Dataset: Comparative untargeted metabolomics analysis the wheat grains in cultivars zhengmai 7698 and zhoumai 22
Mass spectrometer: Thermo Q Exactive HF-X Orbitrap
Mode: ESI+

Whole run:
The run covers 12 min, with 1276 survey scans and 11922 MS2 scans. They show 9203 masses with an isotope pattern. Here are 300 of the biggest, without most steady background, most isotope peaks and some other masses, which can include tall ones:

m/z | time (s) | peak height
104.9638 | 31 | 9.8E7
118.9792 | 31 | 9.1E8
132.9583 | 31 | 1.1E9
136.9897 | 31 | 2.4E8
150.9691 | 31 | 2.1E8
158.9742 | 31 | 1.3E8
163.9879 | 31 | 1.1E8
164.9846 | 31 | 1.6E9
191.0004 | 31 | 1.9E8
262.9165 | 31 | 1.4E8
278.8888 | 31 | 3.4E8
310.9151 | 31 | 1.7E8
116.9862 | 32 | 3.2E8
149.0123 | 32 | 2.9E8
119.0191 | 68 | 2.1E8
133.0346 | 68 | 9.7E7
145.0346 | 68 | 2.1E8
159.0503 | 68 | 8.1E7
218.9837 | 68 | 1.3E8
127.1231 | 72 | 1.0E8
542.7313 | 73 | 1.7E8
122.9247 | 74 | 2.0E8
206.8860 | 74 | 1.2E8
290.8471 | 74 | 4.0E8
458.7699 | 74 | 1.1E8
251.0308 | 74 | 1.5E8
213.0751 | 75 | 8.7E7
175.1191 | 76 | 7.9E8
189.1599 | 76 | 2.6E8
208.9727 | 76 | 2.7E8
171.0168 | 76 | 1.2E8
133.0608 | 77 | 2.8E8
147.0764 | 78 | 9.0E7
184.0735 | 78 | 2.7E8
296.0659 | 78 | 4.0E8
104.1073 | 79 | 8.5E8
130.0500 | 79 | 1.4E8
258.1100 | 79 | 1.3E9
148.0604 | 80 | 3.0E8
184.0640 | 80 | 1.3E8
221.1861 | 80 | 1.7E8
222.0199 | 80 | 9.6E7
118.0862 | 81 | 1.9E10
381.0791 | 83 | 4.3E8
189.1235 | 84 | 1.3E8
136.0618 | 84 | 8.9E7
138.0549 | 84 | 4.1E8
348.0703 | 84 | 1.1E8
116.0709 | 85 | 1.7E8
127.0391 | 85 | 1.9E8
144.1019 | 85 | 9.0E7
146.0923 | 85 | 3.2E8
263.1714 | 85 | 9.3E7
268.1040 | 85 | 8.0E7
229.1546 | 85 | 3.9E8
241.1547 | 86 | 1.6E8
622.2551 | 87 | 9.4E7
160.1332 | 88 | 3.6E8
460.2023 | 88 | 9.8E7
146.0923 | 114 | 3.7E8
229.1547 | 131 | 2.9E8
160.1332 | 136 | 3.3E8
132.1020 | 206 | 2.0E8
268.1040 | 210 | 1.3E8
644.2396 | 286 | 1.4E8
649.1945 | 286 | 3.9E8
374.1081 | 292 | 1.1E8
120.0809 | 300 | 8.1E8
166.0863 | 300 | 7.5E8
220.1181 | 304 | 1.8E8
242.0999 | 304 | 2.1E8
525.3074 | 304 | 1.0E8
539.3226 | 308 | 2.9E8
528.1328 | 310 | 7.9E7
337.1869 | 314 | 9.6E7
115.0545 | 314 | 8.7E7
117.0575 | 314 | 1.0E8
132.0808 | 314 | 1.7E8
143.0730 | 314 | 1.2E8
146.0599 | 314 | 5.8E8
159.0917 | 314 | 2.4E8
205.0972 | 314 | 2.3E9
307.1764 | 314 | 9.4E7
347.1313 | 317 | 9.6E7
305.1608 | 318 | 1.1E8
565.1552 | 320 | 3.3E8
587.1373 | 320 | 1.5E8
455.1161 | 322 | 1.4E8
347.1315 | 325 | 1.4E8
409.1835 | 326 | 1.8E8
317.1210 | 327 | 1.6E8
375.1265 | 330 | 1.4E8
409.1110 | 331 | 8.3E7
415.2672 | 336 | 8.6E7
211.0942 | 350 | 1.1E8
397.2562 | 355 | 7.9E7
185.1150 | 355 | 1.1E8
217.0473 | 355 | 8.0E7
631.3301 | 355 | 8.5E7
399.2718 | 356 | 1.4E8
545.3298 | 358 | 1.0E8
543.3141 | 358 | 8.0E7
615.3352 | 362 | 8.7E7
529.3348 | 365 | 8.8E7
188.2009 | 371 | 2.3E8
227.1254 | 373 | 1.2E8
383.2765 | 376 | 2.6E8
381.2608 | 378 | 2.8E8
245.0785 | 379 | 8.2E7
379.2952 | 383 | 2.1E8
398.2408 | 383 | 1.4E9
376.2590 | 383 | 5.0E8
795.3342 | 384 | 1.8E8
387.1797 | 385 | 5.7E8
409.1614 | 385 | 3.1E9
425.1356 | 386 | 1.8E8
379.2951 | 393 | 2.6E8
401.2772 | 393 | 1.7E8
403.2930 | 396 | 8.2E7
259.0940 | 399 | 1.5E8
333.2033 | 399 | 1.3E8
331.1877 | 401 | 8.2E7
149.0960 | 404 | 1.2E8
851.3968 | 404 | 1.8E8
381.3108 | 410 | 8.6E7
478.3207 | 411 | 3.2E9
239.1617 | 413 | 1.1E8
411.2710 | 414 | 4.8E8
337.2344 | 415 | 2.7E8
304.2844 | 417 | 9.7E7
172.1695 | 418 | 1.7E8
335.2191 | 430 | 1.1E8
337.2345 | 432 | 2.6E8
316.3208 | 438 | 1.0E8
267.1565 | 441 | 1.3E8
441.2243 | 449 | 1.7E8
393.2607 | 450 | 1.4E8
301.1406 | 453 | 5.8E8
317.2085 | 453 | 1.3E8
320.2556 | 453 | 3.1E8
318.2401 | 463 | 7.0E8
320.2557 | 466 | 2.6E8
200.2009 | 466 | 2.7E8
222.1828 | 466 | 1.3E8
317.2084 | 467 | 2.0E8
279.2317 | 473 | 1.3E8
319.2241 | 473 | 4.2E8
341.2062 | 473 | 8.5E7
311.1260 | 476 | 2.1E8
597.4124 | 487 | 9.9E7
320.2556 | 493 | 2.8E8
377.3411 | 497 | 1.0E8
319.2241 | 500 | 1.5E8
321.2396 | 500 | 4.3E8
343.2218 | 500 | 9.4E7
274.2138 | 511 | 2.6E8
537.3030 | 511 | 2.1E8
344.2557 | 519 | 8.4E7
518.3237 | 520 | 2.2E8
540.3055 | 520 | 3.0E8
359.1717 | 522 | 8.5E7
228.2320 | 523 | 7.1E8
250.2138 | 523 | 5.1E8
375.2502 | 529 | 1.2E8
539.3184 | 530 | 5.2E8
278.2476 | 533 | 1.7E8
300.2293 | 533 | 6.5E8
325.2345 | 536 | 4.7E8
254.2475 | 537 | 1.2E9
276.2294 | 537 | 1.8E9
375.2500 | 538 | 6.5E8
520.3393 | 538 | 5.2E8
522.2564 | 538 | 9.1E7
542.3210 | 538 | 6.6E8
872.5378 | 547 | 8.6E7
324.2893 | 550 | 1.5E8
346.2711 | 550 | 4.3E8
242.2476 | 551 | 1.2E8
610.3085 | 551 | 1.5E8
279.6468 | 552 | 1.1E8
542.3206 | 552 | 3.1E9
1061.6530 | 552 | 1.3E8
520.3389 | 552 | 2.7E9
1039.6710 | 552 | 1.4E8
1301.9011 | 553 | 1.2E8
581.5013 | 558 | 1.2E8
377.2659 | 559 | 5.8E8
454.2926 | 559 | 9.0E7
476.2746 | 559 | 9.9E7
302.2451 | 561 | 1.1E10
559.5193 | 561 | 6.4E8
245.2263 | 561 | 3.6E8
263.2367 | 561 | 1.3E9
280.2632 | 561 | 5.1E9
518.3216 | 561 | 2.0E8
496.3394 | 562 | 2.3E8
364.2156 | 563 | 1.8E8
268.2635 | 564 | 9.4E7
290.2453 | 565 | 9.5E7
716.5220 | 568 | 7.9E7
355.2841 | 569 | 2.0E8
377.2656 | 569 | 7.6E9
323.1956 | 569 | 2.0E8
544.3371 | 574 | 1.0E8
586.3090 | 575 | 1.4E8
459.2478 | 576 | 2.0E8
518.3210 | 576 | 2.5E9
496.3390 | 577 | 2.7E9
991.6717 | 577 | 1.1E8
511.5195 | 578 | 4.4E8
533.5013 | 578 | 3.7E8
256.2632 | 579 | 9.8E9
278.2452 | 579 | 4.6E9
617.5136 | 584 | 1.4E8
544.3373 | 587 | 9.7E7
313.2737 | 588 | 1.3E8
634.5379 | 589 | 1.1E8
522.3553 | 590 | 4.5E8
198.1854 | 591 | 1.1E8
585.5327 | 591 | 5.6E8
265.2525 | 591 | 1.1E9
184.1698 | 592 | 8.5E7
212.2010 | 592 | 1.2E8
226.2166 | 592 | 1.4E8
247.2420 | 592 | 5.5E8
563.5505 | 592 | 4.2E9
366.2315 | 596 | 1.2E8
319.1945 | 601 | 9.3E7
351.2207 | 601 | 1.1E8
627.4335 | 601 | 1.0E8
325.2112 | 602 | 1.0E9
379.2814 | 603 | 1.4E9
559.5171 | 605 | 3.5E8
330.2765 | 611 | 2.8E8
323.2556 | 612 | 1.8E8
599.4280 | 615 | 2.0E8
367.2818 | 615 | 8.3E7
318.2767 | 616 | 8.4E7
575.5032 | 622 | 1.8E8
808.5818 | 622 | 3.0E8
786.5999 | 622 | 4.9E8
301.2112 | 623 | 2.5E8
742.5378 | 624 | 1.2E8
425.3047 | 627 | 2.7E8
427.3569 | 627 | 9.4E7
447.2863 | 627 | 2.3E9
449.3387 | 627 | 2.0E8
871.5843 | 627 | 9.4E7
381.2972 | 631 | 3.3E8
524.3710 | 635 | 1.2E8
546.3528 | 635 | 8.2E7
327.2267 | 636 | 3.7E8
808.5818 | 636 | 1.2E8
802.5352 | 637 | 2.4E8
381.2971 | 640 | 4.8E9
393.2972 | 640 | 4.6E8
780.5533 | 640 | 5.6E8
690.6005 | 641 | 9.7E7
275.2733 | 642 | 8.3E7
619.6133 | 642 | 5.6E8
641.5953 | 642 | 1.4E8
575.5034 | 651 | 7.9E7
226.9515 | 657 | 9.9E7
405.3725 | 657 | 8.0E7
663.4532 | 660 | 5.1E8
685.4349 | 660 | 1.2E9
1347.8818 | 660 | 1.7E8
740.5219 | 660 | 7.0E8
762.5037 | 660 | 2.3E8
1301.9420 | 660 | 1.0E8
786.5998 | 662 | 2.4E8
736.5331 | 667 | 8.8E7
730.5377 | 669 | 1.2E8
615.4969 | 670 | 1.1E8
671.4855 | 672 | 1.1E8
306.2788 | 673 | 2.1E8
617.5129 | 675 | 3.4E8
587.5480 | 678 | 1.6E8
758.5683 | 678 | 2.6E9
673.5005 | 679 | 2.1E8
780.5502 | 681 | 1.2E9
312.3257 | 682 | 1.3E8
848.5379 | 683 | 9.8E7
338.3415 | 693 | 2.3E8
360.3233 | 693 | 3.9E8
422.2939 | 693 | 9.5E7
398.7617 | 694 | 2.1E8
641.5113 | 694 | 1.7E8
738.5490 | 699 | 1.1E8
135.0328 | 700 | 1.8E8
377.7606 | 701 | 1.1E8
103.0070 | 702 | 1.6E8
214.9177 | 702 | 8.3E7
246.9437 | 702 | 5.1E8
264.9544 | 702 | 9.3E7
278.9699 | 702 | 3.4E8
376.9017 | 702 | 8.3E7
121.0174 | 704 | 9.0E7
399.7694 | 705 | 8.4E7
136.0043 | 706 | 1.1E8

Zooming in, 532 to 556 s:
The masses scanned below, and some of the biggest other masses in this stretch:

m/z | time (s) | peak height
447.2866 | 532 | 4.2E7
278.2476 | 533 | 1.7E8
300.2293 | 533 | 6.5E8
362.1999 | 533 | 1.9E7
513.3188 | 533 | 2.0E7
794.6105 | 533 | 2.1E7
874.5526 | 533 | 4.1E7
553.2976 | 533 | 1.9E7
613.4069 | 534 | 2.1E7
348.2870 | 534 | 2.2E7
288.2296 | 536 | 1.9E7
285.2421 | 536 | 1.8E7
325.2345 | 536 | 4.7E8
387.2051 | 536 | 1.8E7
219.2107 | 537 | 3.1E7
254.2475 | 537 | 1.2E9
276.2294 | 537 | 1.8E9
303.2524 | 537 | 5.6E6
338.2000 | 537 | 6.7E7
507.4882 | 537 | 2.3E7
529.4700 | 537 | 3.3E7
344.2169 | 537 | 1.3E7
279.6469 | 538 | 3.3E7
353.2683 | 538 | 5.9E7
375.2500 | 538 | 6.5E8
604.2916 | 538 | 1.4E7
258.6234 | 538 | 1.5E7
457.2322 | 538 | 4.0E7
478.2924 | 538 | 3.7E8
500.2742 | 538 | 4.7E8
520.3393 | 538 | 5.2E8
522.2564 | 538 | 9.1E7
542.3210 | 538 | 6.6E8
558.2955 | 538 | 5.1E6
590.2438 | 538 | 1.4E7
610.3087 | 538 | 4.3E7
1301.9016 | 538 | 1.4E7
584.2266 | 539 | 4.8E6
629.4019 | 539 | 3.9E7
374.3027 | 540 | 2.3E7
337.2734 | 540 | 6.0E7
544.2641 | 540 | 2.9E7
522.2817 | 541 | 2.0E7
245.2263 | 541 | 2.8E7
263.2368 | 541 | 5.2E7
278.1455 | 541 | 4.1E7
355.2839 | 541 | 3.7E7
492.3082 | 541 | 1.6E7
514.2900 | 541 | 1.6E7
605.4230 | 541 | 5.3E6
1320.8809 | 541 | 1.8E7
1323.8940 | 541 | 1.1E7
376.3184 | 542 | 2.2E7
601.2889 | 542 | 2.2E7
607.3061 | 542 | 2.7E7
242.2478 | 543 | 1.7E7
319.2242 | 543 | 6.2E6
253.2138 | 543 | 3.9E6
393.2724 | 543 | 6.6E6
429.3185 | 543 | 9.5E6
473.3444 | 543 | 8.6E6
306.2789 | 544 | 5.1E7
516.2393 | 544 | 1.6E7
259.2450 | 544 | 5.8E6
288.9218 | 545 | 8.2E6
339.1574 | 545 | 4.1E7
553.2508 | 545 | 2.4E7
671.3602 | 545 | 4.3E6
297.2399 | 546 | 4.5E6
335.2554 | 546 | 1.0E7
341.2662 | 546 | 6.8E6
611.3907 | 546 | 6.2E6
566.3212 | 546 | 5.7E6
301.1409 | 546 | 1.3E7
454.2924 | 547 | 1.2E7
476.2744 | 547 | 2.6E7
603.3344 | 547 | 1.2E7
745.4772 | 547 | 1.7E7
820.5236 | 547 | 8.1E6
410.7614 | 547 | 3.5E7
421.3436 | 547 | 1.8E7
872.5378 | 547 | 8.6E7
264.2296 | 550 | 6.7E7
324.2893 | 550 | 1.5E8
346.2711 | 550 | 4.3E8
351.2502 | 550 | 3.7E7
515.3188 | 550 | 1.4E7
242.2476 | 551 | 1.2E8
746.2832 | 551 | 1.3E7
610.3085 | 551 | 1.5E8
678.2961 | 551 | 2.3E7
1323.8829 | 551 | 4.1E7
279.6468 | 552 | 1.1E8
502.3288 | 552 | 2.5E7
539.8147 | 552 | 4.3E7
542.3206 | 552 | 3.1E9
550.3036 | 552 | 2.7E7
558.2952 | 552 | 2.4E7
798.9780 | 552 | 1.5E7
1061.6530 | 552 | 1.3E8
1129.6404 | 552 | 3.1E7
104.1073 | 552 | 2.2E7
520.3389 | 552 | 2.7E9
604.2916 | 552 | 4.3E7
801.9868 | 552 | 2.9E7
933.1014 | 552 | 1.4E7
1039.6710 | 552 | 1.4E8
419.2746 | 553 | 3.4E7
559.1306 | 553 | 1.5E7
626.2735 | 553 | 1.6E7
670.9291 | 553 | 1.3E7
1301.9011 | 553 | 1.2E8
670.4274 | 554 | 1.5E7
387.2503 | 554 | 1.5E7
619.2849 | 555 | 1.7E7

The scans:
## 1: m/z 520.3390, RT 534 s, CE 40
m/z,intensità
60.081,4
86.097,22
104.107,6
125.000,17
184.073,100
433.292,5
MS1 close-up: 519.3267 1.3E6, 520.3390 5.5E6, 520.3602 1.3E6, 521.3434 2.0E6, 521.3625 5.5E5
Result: Lipid: LPC 18:2 (C26H50NO7P, [M+H]+). The chain is known only by its carbons and double bonds.
Peaks: 184.073 C5H15NO4P+; 125.000 C2H6O4P+; 104.107 C5H14NO+; 86.097 C5H12N+; 60.081 C3H10N+

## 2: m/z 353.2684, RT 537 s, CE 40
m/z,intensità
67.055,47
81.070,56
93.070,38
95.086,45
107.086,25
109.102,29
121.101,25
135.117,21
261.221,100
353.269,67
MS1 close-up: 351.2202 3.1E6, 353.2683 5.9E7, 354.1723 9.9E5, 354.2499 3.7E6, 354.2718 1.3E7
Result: Tentatively the lipid MG 18:3 (C21H36O4, [M+H]+).
Peaks: 353.269 C21H37O4+ (precursor); 261.221 C18H29O+ (loss of C3H8O3); 135.117 C10H15+; 121.101 C9H13+; 109.102 C8H13+; 107.086 C8H11+; 95.086 C7H11+; 93.070 C7H9+; 81.070 C6H9+; 67.055 C5H7+

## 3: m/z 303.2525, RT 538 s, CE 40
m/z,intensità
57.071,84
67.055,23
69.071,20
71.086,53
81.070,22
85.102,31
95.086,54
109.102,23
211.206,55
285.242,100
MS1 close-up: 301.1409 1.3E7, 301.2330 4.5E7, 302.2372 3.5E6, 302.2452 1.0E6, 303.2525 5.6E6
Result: Lipid MG 14:0 (C17H34O4, [M+H]+), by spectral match.
Peaks: 285.242 C17H33O3+ (loss of H2O); 211.206 C14H27O+ (loss of C3H8O3); 109.102 C8H13+; 95.086 C7H11+; 85.102 C6H13+; 81.070 C6H9+; 71.086 C5H11+; 69.071 C5H9+; 67.055 C5H7+; 57.071 C4H9+

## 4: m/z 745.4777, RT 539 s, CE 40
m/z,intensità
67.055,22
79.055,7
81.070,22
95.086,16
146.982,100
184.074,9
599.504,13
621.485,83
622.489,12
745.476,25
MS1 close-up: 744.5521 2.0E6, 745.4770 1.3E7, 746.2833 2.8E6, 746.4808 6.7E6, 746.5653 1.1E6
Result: Tentative formulas, best first: C41H71NaO8P+, score 0.12. Small ions: 95.086 C7H11+, 81.070 C6H9+, 79.055 C6H7+, 67.055 C5H7+.

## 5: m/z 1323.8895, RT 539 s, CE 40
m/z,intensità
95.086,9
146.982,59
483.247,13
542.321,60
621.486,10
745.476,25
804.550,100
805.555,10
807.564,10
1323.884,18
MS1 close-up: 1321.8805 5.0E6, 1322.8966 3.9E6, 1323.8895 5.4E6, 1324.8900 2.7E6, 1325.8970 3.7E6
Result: Small ions: 95.086 C7H11+.

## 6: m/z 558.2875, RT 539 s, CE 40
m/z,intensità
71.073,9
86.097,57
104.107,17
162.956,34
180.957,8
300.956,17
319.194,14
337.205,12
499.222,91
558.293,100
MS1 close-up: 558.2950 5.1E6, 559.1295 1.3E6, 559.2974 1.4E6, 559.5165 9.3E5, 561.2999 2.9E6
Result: Appears at about the same time as scan 1, and together they fit one molecule, C26H50NO7P, as [M+H]+ there and [M+K]+ here. From this scan alone: Small ions: 104.107 C5H14NO+, 86.097 C5H12N+. Possible markers: 104.107 (choline), 86.097 (leucine or isoleucine immonium).

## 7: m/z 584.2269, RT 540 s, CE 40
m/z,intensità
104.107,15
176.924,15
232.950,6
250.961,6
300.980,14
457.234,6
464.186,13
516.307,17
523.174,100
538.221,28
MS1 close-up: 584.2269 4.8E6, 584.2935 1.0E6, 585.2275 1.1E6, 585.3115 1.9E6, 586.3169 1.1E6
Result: Mass differences fit CH2O2 to 538.221. Small ions: 104.107 C5H14NO+.

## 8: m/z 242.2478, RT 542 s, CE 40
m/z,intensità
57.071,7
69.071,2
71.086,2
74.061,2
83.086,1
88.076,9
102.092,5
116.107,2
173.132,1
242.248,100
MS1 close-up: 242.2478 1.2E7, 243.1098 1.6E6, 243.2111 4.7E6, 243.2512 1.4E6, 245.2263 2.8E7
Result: [M+H]+ of C15H31NO; a weak lead is Pentadecanamide, CCCCCCCCCCCCCCC(N)=O or something close to it. Class: Fatty Acyls.
Peaks: 242.248 C15H32NO+ (precursor); 116.107 C6H14NO+; 102.092 C5H12NO+; 88.076 C4H10NO+; 83.086 C6H11+; 74.061 C3H8NO+; 71.086 C5H11+; 69.071 C5H9+; 57.071 C4H9+
Chance of each structure for C15H31NO [M+H]+: Pentadecanamide, CCCCCCCCCCCCCCC(N)=O (0.29); something else (0.71)

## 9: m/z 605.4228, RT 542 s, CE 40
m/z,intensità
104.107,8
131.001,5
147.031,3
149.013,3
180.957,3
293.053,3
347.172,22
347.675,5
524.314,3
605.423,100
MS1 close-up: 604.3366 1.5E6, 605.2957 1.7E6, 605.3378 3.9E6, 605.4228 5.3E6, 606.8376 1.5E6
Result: Small ions: 104.107 C5H14NO+. Possible markers: 104.107 (choline). The spectrum may be mixed.

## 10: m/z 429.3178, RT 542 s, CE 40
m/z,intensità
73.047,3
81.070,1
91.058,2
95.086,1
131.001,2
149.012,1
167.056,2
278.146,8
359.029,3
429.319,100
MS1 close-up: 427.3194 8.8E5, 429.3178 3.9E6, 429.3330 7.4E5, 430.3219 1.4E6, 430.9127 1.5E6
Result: Likely siloxane background ion.

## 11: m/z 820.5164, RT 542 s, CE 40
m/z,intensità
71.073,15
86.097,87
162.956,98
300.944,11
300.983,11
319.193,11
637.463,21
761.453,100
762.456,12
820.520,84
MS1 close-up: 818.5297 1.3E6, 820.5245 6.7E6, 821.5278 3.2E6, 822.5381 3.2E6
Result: Small ions: 86.097 C5H12N+. Possible markers: 86.097 (leucine or isoleucine immonium).

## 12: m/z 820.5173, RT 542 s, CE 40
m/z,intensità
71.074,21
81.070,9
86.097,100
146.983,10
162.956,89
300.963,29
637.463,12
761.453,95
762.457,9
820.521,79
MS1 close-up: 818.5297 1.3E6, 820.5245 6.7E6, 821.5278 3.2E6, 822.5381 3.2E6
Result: Small ions: 86.097 C5H12N+, 81.070 C6H9+. Possible markers: 86.097 (leucine or isoleucine immonium).

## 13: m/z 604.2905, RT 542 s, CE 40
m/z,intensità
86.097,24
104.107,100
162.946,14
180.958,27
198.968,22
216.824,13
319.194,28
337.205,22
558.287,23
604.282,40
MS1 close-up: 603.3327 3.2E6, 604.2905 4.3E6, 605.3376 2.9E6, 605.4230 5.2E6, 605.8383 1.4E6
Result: Tentative formulas, best first: C27H48N3O8P2+, score 0.09. Mass differences fit CH2O2 to 558.287. Small ions: 104.107 C5H14NO+, 86.097 C5H12N+. Possible markers: 104.107 (choline), 86.097 (leucine or isoleucine immonium).

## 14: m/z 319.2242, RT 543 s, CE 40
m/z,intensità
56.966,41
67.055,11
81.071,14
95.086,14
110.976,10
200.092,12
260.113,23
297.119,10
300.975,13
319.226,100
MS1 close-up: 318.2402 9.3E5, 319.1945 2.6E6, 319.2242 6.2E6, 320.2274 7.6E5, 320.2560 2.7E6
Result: Small ions: 95.086 C7H11+, 81.071 C6H9+, 67.055 C5H7+.

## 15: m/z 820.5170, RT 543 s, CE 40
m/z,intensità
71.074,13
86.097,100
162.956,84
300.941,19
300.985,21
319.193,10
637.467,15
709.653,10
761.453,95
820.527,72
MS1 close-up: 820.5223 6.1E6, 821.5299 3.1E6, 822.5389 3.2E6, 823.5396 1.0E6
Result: Small ions: 86.097 C5H12N+. Possible markers: 86.097 (leucine or isoleucine immonium).

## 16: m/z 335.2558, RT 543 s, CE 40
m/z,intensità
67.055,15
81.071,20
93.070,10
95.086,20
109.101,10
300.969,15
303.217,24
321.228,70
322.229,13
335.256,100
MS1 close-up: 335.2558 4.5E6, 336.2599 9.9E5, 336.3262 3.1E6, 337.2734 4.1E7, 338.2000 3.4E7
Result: Ion formula C19H36NaO3+; adduct and structure open. This ion alone may not settle the call.

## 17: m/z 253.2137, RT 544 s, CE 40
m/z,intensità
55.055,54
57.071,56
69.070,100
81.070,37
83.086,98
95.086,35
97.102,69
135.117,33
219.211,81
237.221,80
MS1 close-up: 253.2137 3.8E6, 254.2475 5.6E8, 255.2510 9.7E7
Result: Small ions: 57.071 C4H9+.

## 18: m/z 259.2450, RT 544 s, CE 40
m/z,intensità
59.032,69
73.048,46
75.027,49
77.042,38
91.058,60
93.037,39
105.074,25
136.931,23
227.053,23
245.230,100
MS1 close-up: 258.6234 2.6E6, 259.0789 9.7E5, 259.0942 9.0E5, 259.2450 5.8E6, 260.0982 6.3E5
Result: Not annotated.

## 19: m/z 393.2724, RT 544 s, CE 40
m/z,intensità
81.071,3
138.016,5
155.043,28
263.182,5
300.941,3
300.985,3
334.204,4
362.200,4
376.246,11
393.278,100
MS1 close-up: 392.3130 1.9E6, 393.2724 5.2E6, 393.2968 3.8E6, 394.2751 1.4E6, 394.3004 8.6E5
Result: Mass differences fit NH3 to 376.246. Small ions: 81.071 C6H9+.

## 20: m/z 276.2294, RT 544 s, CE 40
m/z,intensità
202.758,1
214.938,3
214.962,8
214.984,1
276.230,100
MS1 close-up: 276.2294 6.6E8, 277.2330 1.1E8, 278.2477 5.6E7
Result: Ion formula C16H31NNaO+; adduct and structure open. This ion alone may not settle the call.

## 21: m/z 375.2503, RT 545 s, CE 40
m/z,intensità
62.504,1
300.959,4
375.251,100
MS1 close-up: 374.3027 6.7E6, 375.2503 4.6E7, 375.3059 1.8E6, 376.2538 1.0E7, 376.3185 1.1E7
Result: Comes out with scan 2, and together they fit one molecule, C21H36O4, as [M+H]+ there and [M+Na]+ here. So this ion is probably C21H36NaO4+.

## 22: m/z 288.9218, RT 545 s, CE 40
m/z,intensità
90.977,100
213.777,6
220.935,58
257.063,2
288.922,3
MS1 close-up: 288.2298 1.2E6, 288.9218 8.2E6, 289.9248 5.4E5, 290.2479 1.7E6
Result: Likely inorganic or metal-containing ion.

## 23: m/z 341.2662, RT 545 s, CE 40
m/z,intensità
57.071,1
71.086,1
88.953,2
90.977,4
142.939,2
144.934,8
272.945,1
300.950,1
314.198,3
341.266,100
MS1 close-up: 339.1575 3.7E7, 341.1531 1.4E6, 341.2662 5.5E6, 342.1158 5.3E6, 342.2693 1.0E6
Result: Small ions: 71.086 C5H11+, 57.071 C4H9+.

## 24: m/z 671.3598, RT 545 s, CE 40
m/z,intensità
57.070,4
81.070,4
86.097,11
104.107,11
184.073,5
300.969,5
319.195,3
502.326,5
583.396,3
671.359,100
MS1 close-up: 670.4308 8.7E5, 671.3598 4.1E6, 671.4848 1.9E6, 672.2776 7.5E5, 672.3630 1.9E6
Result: Small ions: 104.107 C5H14NO+, 86.097 C5H12N+, 81.070 C6H9+, 57.070 C4H9+. Possible markers: 104.107 (choline).

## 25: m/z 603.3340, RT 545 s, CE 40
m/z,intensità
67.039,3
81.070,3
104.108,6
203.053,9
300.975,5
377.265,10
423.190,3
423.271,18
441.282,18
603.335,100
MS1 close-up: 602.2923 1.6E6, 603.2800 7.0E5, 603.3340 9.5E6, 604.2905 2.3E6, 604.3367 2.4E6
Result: Mass differences fit C6H10O5 to 441.282, C6H12O6 to 423.271. Small ions: 104.108 C5H14NO+, 81.070 C6H9+. Possible markers: 104.108 (choline).

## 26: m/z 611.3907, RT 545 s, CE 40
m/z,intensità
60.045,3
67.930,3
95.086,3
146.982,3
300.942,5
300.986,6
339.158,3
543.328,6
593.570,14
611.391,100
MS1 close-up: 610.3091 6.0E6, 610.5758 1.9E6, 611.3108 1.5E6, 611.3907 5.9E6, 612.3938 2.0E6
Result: Mass differences fit C5H8 to 543.328. Small ions: 95.086 C7H11+, 60.045 C2H6NO+.

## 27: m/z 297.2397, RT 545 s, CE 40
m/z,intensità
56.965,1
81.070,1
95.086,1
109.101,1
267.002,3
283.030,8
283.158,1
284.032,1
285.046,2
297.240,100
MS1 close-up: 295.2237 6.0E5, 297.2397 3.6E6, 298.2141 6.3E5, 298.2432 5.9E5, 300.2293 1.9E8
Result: Small ions: 95.086 C7H11+, 81.070 C6H9+.

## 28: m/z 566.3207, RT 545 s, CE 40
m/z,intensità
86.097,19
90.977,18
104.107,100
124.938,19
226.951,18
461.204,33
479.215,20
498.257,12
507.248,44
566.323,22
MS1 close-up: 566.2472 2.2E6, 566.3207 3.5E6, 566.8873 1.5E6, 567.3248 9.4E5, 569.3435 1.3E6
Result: Mass differences fit C3H9N to 507.248. Small ions: 104.107 C5H14NO+, 86.097 C5H12N+. Possible markers: 104.107 (choline), 86.097 (leucine or isoleucine immonium). The spectrum may be mixed.

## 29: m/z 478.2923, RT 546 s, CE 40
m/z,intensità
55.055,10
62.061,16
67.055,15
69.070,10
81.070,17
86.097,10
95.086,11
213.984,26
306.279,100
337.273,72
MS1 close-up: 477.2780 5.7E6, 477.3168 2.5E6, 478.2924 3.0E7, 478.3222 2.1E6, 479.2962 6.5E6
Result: Fragments are those of a lysophosphatidylethanolamine. Mass fits LPE 18:2, C23H44NO7P, as [M+H]+. The chain is known only by its carbons and double bonds.
Peaks: 337.273 C21H37O3+; 306.279 C20H36NO+; 95.086 C7H11+; 81.070 C6H9+; 69.070 C5H9+; 67.055 C5H7+; 62.061 C2H8NO+; 55.055 C4H7+

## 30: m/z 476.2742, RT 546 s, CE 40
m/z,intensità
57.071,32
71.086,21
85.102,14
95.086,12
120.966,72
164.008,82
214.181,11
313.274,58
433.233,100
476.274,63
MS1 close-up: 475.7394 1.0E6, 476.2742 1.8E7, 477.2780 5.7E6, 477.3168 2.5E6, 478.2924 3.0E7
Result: Likely formula C21H44NO7P ([M+Na]+, ion C21H44NNaO7P+). Class: Glycerophospholipids.
Peaks: 476.274 C21H44NNaO7P+ (precursor); 433.233 C19H39NaO7P+ (loss of C2H5N); 313.274 C19H37O3+; 214.181 C12H24NO2+; 164.008 C2H8NNaO4P+; 95.086 C7H11+; 85.102 C6H13+; 71.086 C5H11+; 57.071 C4H9+

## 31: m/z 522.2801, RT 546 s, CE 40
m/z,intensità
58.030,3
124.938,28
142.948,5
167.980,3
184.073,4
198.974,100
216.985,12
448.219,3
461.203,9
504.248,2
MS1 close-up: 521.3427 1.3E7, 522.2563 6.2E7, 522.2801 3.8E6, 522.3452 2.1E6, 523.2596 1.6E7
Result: Ion formula C22H46NNaO9P+; adduct and structure open. This ion alone may not settle the call. The spectrum may be mixed.

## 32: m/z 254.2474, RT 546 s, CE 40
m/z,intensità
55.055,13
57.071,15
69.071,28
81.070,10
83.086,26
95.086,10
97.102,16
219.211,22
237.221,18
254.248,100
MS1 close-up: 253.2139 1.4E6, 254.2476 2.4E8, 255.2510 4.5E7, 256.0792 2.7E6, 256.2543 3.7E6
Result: Appears at about the same time as scan 20, and the two masses fit one molecule, C16H31NO, as [M+Na]+ there and [M+H]+ here. The ion is then C16H32NO+.
Peaks: 254.248 C16H32NO+ (precursor); 237.221 C16H29O+ (loss of NH3); 219.211 C16H27+ (loss of H2O + NH3); 97.102 C7H13+; 95.086 C7H11+; 83.086 C6H11+; 81.070 C6H9+; 69.071 C5H9+; 57.071 C4H9+; 55.055 C4H7+

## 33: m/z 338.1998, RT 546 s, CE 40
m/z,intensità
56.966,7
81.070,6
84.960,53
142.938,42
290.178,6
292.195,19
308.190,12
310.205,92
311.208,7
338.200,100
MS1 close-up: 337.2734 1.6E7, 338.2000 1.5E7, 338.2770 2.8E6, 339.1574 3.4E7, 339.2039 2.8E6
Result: Mass differences fit CO to 310.205, CH2O to 308.190, CH2O2 to 292.195. Small ions: 81.070 C6H9+.

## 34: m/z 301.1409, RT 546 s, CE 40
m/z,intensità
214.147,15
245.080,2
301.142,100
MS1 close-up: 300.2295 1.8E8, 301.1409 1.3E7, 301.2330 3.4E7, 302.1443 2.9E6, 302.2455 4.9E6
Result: Ion formula C16H22NaO4+; adduct and structure open. A better scan would help confirm this. The spectrum may be mixed.

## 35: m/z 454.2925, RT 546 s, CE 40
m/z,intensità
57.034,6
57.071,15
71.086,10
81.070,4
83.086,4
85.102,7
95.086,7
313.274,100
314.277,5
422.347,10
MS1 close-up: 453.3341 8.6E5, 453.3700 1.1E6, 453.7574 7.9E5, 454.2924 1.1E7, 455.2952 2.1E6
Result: Appears at about the same time as scan 30, and the two masses fit one molecule, C21H44NO7P, as [M+Na]+ there and [M+H]+ here. lysophosphatidylethanolamine; LPE 16:0; C21H44NO7P; [M+H]+. The spectrum gives chain length, not branching or attachment site.
Peaks: 313.274 C19H37O3+; 95.086 C7H11+; 85.102 C6H13+; 81.070 C6H9+; 71.086 C5H11+; 57.071 C4H9+; 57.034 C3H5O+

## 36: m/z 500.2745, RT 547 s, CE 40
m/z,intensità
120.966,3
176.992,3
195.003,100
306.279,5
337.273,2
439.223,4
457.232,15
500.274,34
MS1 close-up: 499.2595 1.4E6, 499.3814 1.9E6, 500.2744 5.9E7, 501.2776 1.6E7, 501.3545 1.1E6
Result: Comes out with scan 29, and together they fit one molecule, C23H44NO7P, as [M+H]+ there and [M+Na]+ here. So this ion is probably C23H44NNaO7P+.
Peaks: 500.274 C23H44NNaO7P+ (precursor); 457.232 C21H39NaO7P+ (loss of C2H5N); 439.223 C21H37NaO6P+ (loss of C2H7NO); 306.279 C20H36NO+; 195.003 C3H9NaO6P+
Chance of each structure for C23H44NO7P [M+Na]+: GP-NAE 18:2, CCCCCC=CCC=CCCCCCCCC(=O)NCCOP(=O)(O)OCC(O)CO (0.24); something else (0.76)

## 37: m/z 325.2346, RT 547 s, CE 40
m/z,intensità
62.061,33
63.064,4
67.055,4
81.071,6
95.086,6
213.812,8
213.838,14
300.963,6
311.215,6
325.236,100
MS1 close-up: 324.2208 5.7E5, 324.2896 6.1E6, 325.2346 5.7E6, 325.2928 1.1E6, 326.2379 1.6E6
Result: Comes out with scan 3, and together they fit one molecule, C17H34O4, as [M+H]+ there and [M+Na]+ here. That would make the ion C17H34NaO4+.

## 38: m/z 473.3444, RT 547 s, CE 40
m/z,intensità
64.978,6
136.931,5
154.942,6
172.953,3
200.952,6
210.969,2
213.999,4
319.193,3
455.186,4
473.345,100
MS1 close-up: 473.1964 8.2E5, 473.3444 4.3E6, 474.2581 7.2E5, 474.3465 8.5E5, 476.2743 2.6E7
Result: Unknown.

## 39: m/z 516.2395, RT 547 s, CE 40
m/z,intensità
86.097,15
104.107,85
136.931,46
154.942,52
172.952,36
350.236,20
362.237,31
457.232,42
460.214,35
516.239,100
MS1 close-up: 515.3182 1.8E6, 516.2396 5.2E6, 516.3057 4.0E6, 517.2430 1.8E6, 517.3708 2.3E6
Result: Small ions: 104.107 C5H14NO+, 86.097 C5H12N+. Possible markers: 104.107 (choline), 86.097 (leucine or isoleucine immonium).

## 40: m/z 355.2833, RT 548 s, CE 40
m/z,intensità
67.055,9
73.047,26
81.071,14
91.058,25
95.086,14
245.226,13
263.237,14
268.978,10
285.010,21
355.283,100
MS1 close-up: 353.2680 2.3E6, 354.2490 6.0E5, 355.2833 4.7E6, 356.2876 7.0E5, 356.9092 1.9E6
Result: Small ions: 95.086 C7H11+, 81.071 C6H9+, 67.055 C5H7+.

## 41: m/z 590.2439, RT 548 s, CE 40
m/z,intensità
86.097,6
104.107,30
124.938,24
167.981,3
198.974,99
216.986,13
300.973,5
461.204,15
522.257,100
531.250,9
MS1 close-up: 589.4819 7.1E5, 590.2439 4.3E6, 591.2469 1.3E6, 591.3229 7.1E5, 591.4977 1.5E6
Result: Best ion formula, uncertain: C26H40NO14+.
Peaks: 461.204 C21H33O11+; 104.107 C5H14NO+; 86.097 C5H12N+

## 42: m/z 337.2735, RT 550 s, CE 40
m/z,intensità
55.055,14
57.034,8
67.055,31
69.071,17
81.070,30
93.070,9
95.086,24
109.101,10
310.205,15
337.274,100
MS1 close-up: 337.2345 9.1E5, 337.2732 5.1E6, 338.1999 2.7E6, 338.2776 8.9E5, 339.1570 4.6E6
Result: Tentatively the lipid MG 18:2 (C21H38O4, [M+H-H2O]+).
Peaks: 337.274 C21H37O3+ (precursor); 109.101 C8H13+; 95.086 C7H11+; 93.070 C7H9+; 81.070 C6H9+; 69.071 C5H9+; 67.055 C5H7+; 57.034 C3H5O+; 55.055 C4H7+

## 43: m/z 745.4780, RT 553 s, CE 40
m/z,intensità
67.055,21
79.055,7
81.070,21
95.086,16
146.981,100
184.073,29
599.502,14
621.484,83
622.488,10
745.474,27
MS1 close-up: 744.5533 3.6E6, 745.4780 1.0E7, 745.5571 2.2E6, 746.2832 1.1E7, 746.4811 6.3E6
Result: Small ions: 95.086 C7H11+, 81.070 C6H9+, 79.055 C6H7+, 67.055 C5H7+.

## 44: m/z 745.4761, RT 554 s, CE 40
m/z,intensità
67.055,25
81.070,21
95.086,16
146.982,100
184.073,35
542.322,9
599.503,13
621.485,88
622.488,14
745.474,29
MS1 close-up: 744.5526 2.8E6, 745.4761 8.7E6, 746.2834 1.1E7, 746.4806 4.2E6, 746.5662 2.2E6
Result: Small ions: 95.086 C7H11+, 81.070 C6H9+, 67.055 C5H7+.

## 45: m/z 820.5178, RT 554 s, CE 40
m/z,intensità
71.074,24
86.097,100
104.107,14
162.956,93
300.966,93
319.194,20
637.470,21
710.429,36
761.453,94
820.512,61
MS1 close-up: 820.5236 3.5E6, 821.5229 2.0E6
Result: Small ions: 104.107 C5H14NO+, 86.097 C5H12N+. Possible markers: 86.097 (leucine or isoleucine immonium).

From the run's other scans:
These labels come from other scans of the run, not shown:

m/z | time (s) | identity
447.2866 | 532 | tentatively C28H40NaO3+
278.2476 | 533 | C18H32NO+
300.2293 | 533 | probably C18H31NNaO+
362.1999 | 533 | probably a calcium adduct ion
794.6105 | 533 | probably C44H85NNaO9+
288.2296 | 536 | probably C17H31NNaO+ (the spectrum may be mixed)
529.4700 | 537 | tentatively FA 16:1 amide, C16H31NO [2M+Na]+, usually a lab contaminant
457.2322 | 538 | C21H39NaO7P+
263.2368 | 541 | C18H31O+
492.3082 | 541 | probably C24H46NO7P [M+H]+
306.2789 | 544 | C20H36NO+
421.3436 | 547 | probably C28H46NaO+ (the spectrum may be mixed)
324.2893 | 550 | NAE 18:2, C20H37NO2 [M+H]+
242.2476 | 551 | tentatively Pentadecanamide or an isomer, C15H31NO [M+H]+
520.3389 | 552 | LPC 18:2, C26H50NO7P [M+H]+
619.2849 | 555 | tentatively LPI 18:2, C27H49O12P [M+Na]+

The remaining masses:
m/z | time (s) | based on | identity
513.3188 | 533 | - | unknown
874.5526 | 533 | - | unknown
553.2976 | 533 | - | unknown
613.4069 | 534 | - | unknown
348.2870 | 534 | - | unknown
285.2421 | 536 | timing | probably [M+H-H2O]+ of the molecule that gives 303.2524 (putatively MG 14:0)
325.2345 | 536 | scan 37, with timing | probably [M+Na]+ of the molecule that gives 303.2524 (putatively MG 14:0)
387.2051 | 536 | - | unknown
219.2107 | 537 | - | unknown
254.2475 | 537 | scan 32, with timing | probably [M+H]+ of the molecule that gives 529.4700 (tentatively FA 16:1 amide), usually a lab contaminant
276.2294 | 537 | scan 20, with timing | probably [M+Na]+ of the molecule that gives 529.4700 (tentatively FA 16:1 amide), usually a lab contaminant
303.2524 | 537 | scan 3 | putatively MG 14:0, C17H34O4 [M+H]+
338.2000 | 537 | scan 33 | unknown
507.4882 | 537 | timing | probably [2M+H]+ of the molecule that gives 529.4700 (tentatively FA 16:1 amide), usually a lab contaminant
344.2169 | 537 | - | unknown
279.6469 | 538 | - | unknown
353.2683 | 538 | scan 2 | tentatively MG 18:3, C21H36O4 [M+H]+
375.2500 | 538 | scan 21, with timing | probably [M+Na]+ of the molecule that gives 353.2683 (tentatively MG 18:3)
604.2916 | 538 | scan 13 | unknown
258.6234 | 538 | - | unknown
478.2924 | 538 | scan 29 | LPE 18:2, C23H44NO7P [M+H]+
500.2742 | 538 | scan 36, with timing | probably [M+Na]+ of the molecule that gives 478.2924 (LPE 18:2)
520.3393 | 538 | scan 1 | LPC 18:2, C26H50NO7P [M+H]+
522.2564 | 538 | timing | probably [M+2Na-H]+ of the molecule that gives 478.2924 (LPE 18:2)
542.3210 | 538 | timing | probably [M+Na]+ of the molecule that gives 520.3393 (LPC 18:2)
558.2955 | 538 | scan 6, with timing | probably [M+K]+ of the molecule that gives 520.3393 (LPC 18:2)
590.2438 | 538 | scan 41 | tentatively C26H40NO14+
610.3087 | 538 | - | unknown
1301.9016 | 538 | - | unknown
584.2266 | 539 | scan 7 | unknown
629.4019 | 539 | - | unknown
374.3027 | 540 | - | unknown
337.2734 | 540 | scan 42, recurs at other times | tentatively MG 18:2, C21H38O4 [M+H-H2O]+ (perhaps background, or a peak's tail)
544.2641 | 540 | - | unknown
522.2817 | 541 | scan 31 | probably C22H46NNaO9P+ (the spectrum may be mixed)
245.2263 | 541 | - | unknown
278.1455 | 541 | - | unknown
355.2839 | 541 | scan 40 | unknown
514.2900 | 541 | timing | probably [M+Na]+ of the molecule that gives 492.3082 (C24H46NO7P)
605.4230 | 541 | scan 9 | unknown
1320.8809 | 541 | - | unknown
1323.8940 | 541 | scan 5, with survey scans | probably an isotope peak of 1322.8925
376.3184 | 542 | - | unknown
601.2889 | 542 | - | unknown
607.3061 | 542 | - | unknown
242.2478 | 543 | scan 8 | tentatively Pentadecanamide or an isomer, C15H31NO [M+H]+
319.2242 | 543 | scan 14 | unknown
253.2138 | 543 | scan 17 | unknown
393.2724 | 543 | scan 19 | unknown
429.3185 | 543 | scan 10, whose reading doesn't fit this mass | unknown
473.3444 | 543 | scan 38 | unknown
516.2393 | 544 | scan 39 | unknown
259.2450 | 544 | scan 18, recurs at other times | unknown (perhaps background, or a peak's tail)
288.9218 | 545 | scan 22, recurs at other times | probably an inorganic or metal-containing ion (perhaps background, or a peak's tail)
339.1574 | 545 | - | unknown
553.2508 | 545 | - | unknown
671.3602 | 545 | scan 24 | unknown
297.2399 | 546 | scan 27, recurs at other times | unknown (perhaps background, or a peak's tail)
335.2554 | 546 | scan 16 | probably C19H36NaO3+
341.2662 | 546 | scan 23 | unknown
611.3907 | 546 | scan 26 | unknown
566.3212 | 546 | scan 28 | unknown
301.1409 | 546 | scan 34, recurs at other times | probably C16H22NaO4+ (the spectrum may be mixed) (perhaps background, or a peak's tail)
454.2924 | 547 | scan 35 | LPE 16:0, C21H44NO7P [M+H]+
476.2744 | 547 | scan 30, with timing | probably [M+Na]+ of the molecule that gives 454.2924 (LPE 16:0)
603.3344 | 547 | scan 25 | unknown
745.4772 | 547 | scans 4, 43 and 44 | unknown
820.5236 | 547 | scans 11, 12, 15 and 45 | unknown
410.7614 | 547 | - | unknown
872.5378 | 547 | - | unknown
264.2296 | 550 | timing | probably [M+Na]+ of the molecule that gives 242.2476 (tentatively Pentadecanamide or an isomer)
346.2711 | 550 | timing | probably [M+Na]+ of the molecule that gives 324.2893 (NAE 18:2)
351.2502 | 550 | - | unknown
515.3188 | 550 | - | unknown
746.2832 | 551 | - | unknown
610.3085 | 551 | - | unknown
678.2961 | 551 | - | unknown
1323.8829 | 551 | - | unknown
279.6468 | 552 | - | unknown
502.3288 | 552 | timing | probably [M+H-H2O]+ of the molecule that gives 520.3389 (LPC 18:2)
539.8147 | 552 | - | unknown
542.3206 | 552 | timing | probably [M+Na]+ of the molecule that gives 520.3389 (LPC 18:2)
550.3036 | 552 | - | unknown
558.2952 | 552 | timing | probably [M+K]+ of the molecule that gives 520.3389 (LPC 18:2)
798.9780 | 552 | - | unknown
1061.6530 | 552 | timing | probably [2M+Na]+ of the molecule that gives 520.3389 (LPC 18:2)
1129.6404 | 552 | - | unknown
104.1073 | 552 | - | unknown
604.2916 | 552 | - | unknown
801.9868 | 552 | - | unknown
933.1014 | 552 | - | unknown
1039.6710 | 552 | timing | probably [2M+H]+ of the molecule that gives 520.3389 (LPC 18:2)
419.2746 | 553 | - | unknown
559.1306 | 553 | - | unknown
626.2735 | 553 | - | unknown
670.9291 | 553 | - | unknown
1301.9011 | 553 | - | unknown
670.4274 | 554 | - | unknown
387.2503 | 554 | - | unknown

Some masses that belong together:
- At 537 s, 3 masses probably come from one molecule, putatively MG 14:0 (C17H34O4): 303.2524 [M+H]+, 325.2345 [M+Na]+ and 285.2421 [M+H-H2O]+.
- At 537 s, 4 masses probably come from one molecule, tentatively FA 16:1 amide (C16H31NO), usually a lab contaminant: 529.4700 [2M+Na]+, 254.2475 [M+H]+, 276.2294 [M+Na]+ and 507.4882 [2M+H]+.
- At 538 s, 2 masses probably come from one molecule, tentatively MG 18:3 (C21H36O4): 353.2683 [M+H]+ and 375.2500 [M+Na]+.
- At 538 s, 3 masses probably come from one molecule, LPC 18:2 (C26H50NO7P): 520.3393 [M+H]+, 542.3210 [M+Na]+ and 558.2955 [M+K]+.
- At 538 s, 3 masses probably come from one molecule, LPE 18:2 (C23H44NO7P): 478.2924 [M+H]+, 500.2742 [M+Na]+ and 522.2564 [M+2Na-H]+.
- At 541 s, 2 masses probably come from one molecule, C24H46NO7P: 492.3082 [M+H]+ and 514.2900 [M+Na]+.
- At 547 s, 2 masses probably come from one molecule, LPE 16:0 (C21H44NO7P): 454.2924 [M+H]+ and 476.2744 [M+Na]+.
- At 550 s, 2 masses probably come from one molecule, NAE 18:2 (C20H37NO2): 324.2893 [M+H]+ and 346.2711 [M+Na]+.
- At 551 s, 2 masses probably come from one molecule, tentatively Pentadecanamide or an isomer (C15H31NO): 242.2476 [M+H]+ and 264.2296 [M+Na]+.
- At 552 s, 6 masses probably come from one molecule, LPC 18:2 (C26H50NO7P): 520.3389 [M+H]+, 542.3206 [M+Na]+, 558.2952 [M+K]+, 502.3288 [M+H-H2O]+, 1039.6710 [2M+H]+ and 1061.6530 [2M+Na]+.